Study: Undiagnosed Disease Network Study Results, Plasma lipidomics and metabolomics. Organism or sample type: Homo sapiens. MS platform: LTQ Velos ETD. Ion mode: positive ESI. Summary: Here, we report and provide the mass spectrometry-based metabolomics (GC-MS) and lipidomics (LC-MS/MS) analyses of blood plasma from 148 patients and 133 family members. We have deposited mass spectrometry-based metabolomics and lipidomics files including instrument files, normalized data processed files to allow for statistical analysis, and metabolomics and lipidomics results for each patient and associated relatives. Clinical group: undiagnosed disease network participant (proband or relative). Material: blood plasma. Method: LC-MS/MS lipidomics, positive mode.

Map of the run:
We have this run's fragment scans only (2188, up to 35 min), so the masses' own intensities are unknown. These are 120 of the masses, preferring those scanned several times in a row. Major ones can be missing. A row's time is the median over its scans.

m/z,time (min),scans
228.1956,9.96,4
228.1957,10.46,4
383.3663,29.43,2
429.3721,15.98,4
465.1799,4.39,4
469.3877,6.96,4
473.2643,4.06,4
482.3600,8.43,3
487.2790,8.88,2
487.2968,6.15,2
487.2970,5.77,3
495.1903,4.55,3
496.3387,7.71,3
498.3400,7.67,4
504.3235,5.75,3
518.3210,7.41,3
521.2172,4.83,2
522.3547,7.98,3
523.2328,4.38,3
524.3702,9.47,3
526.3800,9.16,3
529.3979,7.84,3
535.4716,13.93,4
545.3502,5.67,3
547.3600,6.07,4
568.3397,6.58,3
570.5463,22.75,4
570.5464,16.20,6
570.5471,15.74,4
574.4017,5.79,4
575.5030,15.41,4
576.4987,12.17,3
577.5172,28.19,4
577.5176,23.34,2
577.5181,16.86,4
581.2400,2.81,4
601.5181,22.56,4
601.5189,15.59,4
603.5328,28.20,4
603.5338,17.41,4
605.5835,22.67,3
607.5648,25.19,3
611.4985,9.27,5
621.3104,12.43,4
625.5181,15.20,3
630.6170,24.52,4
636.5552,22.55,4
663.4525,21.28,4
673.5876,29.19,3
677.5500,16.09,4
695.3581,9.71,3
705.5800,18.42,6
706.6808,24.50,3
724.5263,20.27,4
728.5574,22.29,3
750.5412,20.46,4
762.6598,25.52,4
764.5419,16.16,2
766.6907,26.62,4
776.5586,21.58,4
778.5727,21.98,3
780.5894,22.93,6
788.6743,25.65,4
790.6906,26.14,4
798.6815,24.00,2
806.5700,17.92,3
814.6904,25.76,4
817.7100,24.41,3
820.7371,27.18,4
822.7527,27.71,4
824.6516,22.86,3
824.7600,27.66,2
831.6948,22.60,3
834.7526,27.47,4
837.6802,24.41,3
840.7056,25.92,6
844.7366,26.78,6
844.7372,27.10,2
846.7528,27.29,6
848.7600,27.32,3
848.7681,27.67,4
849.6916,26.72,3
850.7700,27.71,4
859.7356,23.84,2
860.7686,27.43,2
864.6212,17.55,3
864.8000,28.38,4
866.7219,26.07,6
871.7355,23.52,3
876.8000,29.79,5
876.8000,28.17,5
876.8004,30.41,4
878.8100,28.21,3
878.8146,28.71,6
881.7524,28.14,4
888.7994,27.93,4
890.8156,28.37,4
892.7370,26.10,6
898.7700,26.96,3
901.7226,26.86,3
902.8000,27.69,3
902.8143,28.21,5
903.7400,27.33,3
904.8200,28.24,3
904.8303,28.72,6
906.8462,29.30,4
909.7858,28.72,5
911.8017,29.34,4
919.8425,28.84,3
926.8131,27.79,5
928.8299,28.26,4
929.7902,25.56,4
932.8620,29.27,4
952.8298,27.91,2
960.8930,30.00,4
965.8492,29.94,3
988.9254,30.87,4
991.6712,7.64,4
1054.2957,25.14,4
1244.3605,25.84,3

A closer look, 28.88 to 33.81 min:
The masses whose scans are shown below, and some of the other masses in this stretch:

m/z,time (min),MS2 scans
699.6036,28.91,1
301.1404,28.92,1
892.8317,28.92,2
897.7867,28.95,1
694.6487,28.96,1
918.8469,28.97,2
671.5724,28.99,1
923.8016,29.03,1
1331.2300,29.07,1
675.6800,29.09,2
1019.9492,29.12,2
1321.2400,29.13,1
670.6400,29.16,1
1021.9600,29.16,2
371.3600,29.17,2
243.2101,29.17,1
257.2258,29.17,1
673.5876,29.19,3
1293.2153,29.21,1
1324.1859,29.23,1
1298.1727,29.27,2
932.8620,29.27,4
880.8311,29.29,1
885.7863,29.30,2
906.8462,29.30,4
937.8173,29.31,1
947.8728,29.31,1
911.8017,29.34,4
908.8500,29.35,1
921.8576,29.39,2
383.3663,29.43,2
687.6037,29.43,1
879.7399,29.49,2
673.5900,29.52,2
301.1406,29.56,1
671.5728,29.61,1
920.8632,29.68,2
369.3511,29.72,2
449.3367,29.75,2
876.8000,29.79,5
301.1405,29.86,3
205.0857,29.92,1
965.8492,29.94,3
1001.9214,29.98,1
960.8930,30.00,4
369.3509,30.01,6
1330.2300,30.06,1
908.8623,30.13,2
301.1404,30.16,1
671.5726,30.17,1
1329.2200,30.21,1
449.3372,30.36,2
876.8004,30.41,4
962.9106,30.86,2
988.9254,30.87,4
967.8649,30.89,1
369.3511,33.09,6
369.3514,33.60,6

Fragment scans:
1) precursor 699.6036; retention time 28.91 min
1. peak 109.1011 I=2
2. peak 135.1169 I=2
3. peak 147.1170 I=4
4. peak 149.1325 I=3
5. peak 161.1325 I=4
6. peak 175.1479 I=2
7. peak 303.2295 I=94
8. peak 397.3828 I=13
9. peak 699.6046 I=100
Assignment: [M+Na]+ of C47H80O2; probably SE 29:1/18:2, CCCCCC=CCC=CCCCCCCCC(=O)OC1CCC2(C)C(=CCC3C2CCC2(C)C(C(C)CCC(CC)C(C)C)CCC32)C1 or a near isomer. Confidence 0.80. Class: Steroids and steroid derivatives.

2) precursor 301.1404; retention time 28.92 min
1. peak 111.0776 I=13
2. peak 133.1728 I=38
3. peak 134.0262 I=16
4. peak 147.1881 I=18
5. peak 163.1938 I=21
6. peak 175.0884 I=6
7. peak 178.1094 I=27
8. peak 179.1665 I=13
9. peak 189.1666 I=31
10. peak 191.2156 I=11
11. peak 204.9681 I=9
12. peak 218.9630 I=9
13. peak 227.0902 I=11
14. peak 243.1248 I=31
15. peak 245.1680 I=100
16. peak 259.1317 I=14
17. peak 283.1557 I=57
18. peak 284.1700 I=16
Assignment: Ion formula probably C16H22NaO4+. A better scan would help confirm this. Much of the strong signal is not assigned to this ion.

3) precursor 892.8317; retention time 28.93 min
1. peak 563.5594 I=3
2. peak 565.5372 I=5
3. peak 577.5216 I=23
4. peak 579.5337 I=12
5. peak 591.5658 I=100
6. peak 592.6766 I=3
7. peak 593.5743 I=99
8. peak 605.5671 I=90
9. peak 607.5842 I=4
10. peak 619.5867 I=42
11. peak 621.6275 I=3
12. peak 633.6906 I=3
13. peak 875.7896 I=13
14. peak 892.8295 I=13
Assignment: Ion formula probably C56H110NO6+. A better scan would help confirm this.

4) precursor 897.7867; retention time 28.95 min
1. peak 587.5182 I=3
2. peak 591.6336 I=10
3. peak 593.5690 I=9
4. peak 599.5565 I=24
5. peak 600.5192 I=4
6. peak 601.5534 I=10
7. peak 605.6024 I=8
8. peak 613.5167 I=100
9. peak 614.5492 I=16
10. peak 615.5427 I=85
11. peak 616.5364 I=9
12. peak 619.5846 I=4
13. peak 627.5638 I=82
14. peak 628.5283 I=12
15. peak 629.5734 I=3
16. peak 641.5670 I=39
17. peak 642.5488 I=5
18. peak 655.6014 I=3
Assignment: Ion formula probably C56H106NaO6+. A better scan would help confirm this.

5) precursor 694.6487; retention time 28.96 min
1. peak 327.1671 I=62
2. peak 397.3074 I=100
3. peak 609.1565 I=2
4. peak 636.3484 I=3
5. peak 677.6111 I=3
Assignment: Comes out with scan 1, and the two masses fit one molecule, C47H80O2, as [M+Na]+ there and [M+NH4]+ here. The ion is then C47H84NO2+.

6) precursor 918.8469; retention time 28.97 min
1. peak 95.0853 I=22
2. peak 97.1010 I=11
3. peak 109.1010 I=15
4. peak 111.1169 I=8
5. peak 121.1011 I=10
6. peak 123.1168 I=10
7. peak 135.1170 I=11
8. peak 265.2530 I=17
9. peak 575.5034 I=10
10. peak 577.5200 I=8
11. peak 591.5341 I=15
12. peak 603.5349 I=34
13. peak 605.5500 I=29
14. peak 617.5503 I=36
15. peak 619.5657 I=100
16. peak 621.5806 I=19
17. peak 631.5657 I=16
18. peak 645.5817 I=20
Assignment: [M+NH4]+ of TG 55:2, C58H108O6 (rule-based lipid annotation).

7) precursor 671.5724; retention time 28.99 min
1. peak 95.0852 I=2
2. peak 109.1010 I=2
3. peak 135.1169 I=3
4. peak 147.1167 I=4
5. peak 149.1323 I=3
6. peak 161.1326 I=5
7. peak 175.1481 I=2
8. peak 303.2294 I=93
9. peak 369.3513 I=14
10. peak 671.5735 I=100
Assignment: Tentatively the lipid CE 18:2 (C45H76O2, [M+Na]+). Confidence 0.58.

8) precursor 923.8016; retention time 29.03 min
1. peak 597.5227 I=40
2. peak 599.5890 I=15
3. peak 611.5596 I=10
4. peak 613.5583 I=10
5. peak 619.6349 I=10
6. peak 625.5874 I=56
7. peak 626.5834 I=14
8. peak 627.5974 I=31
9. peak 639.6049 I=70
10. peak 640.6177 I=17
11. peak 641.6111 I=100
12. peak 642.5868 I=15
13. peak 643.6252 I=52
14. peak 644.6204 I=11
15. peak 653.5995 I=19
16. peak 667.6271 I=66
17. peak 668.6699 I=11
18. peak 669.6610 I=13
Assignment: Elutes with scan 6, and the two masses fit one molecule, C58H108O6, as [M+NH4]+ there and [M+Na]+ here. Going by this scan only: Ion formula probably C60H107O6+. A better scan would help confirm this.

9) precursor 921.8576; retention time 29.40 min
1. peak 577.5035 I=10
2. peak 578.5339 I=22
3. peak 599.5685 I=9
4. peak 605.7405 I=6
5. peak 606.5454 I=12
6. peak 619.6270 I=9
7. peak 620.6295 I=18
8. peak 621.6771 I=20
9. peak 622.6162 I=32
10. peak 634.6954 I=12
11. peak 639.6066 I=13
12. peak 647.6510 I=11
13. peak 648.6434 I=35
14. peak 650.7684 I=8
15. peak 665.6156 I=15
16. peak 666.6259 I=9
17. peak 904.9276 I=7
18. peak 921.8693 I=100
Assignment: Ion formula probably C57H113N2O6+. This ion alone may not settle the call.

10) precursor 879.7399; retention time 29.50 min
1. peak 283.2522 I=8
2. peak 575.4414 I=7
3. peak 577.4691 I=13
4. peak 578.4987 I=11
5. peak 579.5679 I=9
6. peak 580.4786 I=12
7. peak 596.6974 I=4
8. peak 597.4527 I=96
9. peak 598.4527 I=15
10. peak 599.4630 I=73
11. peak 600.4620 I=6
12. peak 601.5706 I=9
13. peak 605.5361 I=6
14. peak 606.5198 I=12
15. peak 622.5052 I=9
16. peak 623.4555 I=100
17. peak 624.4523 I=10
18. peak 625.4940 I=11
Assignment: Composition C55H100NaO6+; not identified further. A better scan would help confirm this.

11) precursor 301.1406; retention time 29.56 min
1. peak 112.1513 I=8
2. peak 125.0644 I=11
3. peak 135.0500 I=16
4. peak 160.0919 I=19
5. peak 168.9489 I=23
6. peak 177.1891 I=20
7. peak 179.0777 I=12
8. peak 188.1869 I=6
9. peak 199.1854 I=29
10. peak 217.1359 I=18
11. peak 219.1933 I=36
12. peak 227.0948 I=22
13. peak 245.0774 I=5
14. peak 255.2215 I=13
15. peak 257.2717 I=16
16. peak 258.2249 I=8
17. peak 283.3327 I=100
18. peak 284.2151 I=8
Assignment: Ion formula probably C16H22NaO4+. A better scan would help confirm this.

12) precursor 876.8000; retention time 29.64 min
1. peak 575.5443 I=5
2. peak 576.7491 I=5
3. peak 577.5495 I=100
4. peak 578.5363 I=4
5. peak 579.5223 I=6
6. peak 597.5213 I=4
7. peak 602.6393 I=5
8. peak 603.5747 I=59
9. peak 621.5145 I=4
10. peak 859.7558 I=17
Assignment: Composition C55H106NO6+; not identified further. A better scan would help confirm this. Much of the strong signal is not assigned to this ion.

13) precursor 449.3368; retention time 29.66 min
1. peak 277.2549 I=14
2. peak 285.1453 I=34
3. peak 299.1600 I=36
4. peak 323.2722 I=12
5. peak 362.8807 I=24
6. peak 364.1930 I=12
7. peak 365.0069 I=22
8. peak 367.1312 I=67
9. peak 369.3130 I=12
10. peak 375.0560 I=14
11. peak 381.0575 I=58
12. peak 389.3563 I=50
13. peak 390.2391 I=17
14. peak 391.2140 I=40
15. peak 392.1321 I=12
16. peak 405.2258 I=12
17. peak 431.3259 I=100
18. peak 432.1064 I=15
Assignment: Ion formula probably C26H45N2O4+. Much of the strong signal is not assigned to this ion.

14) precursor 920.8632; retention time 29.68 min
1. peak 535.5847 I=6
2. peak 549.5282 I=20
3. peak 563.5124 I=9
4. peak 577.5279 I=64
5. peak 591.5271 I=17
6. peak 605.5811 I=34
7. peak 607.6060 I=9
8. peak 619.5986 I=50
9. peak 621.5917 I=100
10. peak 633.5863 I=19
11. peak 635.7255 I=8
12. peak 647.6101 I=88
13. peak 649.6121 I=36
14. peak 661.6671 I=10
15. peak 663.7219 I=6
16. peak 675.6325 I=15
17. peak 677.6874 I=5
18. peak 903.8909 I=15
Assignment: Composition C58H114NO6+; not identified further.

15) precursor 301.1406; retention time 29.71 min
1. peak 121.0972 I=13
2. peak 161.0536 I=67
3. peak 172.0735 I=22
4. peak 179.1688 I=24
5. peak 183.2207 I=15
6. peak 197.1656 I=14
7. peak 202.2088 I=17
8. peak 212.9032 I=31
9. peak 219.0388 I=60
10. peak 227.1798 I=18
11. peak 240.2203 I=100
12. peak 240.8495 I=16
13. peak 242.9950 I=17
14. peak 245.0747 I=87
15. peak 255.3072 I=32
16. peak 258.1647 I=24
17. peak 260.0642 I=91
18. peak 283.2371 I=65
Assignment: Ion formula probably C16H22NaO4+. A better scan would help confirm this.

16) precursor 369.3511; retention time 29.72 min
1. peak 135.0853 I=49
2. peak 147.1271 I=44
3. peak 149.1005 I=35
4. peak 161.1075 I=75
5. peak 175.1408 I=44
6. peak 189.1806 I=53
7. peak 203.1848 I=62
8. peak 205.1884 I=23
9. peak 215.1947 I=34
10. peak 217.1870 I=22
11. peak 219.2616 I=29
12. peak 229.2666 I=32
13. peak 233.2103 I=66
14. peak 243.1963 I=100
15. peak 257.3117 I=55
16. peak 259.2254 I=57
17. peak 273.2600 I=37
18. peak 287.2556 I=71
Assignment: Ion formula probably C27H45+. A better scan would help confirm this. Much of the strong signal is not assigned to this ion.

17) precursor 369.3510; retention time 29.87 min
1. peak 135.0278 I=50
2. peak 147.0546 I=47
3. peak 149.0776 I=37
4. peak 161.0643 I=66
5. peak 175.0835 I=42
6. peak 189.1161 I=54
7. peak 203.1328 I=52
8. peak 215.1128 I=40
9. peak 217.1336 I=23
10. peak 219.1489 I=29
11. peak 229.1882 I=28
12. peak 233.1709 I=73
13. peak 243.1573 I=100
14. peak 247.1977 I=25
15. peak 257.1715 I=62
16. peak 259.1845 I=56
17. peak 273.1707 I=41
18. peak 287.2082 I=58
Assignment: Composition C27H45+; not identified further. A better scan would help confirm this. Much of the strong signal is not assigned to this ion.

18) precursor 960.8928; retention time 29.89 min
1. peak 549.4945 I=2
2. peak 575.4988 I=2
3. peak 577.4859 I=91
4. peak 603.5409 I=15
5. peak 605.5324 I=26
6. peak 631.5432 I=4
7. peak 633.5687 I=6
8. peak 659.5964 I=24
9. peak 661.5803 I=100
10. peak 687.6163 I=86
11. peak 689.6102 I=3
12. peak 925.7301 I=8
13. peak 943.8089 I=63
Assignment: Composition C61H118NO6+; not identified further. A better scan would help confirm this.

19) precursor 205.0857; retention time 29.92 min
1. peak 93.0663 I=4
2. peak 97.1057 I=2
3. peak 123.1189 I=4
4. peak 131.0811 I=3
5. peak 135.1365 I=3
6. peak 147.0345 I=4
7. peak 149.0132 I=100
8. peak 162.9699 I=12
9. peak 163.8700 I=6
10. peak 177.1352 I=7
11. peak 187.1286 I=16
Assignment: Composition C12H13O3+; not identified further. A better scan would help confirm this. Much of the strong signal is not assigned to this ion.

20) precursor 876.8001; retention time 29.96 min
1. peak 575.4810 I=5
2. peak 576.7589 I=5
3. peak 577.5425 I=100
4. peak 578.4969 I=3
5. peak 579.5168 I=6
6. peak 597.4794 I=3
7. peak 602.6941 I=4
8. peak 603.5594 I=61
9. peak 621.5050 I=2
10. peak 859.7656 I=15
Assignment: Ion formula probably C55H106NO6+. Confidence 0.55.

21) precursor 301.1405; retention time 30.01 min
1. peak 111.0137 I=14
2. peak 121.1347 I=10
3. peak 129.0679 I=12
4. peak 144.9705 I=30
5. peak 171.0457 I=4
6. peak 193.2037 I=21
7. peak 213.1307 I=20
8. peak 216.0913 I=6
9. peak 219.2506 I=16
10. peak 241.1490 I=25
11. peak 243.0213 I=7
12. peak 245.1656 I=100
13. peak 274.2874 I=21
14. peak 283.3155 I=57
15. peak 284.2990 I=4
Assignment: Ion formula probably C16H22NaO4+. A better scan would help confirm this.

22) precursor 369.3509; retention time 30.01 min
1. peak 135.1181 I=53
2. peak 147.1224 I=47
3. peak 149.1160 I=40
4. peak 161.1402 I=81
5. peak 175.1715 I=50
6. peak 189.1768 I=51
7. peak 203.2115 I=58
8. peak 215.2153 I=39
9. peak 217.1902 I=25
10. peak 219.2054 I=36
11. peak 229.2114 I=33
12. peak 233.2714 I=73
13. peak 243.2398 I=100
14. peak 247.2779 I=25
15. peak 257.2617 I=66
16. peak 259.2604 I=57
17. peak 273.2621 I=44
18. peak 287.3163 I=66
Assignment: Composition C27H45+; not identified further. A better scan would help confirm this. Much of the strong signal is not assigned to this ion.

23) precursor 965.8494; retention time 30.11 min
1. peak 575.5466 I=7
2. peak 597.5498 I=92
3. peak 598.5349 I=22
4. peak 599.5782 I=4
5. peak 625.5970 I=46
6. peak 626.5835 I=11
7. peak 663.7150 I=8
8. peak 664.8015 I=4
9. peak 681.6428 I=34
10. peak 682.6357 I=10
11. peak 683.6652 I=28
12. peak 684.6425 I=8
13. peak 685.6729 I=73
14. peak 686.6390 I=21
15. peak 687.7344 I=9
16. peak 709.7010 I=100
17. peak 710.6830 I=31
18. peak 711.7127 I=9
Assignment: Ion formula probably C63H113O6+. A better scan would help confirm this.

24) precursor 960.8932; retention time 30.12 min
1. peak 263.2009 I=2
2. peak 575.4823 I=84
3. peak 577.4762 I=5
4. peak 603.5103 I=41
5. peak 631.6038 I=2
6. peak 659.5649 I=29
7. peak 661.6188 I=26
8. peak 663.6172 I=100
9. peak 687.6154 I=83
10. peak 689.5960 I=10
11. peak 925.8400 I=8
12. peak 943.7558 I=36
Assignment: Composition C61H118NO6+; not identified further.

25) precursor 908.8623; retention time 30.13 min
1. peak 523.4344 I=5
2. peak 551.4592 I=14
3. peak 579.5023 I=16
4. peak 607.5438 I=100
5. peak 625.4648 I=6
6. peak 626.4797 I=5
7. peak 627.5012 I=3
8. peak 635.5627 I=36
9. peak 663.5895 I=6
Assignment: Ion formula probably C57H114NO6+. Much of the strong signal is not assigned to this ion.

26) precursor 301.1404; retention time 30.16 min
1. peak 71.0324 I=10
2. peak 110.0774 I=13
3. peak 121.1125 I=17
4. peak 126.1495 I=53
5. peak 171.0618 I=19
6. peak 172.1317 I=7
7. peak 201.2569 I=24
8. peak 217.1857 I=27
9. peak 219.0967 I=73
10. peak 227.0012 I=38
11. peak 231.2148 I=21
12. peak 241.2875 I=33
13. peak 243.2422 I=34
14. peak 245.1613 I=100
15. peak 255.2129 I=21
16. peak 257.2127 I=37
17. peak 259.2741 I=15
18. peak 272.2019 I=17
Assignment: Ion formula probably C16H22NaO4+. A better scan would help confirm this.

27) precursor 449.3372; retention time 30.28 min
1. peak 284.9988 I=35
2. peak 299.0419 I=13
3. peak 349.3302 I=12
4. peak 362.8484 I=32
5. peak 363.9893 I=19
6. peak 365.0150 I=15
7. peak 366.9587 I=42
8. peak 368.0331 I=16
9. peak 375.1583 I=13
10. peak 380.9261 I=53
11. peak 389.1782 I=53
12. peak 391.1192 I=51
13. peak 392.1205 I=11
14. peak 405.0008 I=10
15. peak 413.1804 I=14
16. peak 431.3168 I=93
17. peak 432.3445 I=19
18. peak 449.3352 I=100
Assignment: Ion formula probably C26H45N2O4+. A better scan would help confirm this. Much of the strong signal is not assigned to this ion.

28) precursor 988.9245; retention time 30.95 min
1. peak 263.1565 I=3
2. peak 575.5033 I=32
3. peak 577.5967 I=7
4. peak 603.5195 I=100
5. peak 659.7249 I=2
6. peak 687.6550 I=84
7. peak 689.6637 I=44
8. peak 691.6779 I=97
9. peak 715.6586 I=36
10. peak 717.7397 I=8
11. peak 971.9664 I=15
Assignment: Composition C63H122NO6+; not identified further.

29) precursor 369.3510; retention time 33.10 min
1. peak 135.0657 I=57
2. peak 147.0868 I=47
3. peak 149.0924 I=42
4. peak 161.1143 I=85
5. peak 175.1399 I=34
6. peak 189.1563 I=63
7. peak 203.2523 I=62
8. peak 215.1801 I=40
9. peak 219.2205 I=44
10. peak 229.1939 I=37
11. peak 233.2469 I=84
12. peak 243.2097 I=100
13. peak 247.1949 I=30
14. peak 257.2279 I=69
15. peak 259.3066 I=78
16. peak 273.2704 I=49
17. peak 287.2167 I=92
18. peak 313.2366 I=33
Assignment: Ion formula probably C27H45+. Much of the strong signal is not assigned to this ion.

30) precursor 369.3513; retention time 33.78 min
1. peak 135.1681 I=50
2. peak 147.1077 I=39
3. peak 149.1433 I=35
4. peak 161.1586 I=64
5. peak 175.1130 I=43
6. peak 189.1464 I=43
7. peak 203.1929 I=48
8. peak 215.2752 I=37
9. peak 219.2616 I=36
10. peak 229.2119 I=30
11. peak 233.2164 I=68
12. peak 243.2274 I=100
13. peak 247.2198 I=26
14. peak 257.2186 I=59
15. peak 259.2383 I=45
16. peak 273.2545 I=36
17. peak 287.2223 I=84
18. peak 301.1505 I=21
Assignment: Composition C27H45+; not identified further. A better scan would help confirm this. Much of the strong signal is not assigned to this ion.

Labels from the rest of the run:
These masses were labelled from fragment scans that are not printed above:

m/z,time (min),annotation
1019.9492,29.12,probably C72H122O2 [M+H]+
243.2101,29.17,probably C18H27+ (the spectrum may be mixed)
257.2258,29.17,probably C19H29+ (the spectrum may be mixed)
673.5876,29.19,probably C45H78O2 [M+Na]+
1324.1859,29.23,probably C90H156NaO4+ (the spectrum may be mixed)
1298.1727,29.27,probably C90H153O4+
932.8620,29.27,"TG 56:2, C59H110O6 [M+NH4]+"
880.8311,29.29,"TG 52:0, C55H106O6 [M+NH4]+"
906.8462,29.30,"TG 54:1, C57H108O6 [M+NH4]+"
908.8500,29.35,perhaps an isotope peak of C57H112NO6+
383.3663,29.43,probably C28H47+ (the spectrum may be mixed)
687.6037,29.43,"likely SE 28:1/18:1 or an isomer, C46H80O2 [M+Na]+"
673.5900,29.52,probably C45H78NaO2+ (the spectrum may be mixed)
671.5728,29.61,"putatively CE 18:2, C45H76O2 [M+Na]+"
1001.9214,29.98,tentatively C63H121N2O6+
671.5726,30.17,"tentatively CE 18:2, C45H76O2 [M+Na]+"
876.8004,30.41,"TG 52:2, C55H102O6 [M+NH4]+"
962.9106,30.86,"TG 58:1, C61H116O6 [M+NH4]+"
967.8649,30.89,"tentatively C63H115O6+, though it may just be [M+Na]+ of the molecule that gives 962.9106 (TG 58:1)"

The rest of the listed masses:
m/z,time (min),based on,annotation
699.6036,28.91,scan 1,"likely SE 29:1/18:2 or an isomer, C47H80O2 [M+Na]+"
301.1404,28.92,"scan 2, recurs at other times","tentatively C16H22NaO4+ (the spectrum may be mixed) (perhaps background, or a peak's tail)"
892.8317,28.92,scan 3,tentatively C56H110NO6+
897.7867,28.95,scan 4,tentatively C56H106NaO6+
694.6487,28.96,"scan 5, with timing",probably [M+NH4]+ of the molecule that gives 699.6036 (likely SE 29:1/18:2 or an isomer)
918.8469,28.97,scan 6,"TG 55:2, C58H108O6 [M+NH4]+"
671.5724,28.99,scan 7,"tentatively CE 18:2, C45H76O2 [M+Na]+"
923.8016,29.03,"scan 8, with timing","tentatively C60H107O6+, though it may just be [M+Na]+ of the molecule that gives 918.8469 (TG 55:2)"
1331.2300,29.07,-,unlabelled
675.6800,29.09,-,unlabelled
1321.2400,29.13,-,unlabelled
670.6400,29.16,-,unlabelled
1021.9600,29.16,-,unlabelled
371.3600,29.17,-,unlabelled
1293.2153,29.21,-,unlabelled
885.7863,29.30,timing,probably [M+Na]+ of the molecule that gives 880.8311 (TG 52:0)
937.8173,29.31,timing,probably [M+Na]+ of the molecule that gives 932.8620 (TG 56:2)
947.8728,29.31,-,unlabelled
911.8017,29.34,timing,probably [M+Na]+ of the molecule that gives 906.8462 (TG 54:1)
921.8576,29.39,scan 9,tentatively C57H113N2O6+
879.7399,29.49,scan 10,probably C55H100NaO6+
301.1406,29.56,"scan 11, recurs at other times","tentatively C16H22NaO4+ (perhaps background, or a peak's tail)"
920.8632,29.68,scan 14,probably C58H114NO6+
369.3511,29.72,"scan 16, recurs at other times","tentatively C27H45+ (the spectrum may be mixed) (perhaps background, or a peak's tail)"
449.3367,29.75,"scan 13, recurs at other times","tentatively C26H45N2O4+ (the spectrum may be mixed) (perhaps background, or a peak's tail)"
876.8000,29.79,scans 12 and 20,probably C55H106NO6+ (the spectrum may be mixed)
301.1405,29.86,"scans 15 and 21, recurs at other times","tentatively C16H22NaO4+ (perhaps background, or a peak's tail)"
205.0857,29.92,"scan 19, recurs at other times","probably C12H13O3+ (the spectrum may be mixed) (perhaps background, or a peak's tail)"
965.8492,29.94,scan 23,tentatively C63H113O6+
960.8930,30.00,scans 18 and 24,probably C61H118NO6+
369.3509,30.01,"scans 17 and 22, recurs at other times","probably C27H45+ (the spectrum may be mixed) (perhaps background, or a peak's tail)"
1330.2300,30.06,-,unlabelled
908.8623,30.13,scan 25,tentatively C57H114NO6+ (the spectrum may be mixed)
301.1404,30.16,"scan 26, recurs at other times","tentatively C16H22NaO4+ (perhaps background, or a peak's tail)"
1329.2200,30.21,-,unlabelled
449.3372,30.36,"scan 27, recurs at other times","tentatively C26H45N2O4+ (the spectrum may be mixed) (perhaps background, or a peak's tail)"
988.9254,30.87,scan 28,probably C63H122NO6+
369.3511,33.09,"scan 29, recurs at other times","tentatively C27H45+ (the spectrum may be mixed) (perhaps background, or a peak's tail)"
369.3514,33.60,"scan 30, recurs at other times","probably C27H45+ (the spectrum may be mixed) (perhaps background, or a peak's tail)"

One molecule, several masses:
- At 28.91 min, 2 masses probably come from one molecule, likely SE 29:1/18:2 or an isomer (C47H80O2): 699.6036 [M+Na]+ and 694.6487 [M+NH4]+.
- At 29.27 min, 2 masses probably come from one molecule, TG 56:2 (C59H110O6): 932.8620 [M+NH4]+ and 937.8173 [M+Na]+.
- At 29.29 min, 2 masses probably come from one molecule, TG 52:0 (C55H106O6): 880.8311 [M+NH4]+ and 885.7863 [M+Na]+.
- At 29.30 min, 2 masses probably come from one molecule, TG 54:1 (C57H108O6): 906.8462 [M+NH4]+ and 911.8017 [M+Na]+.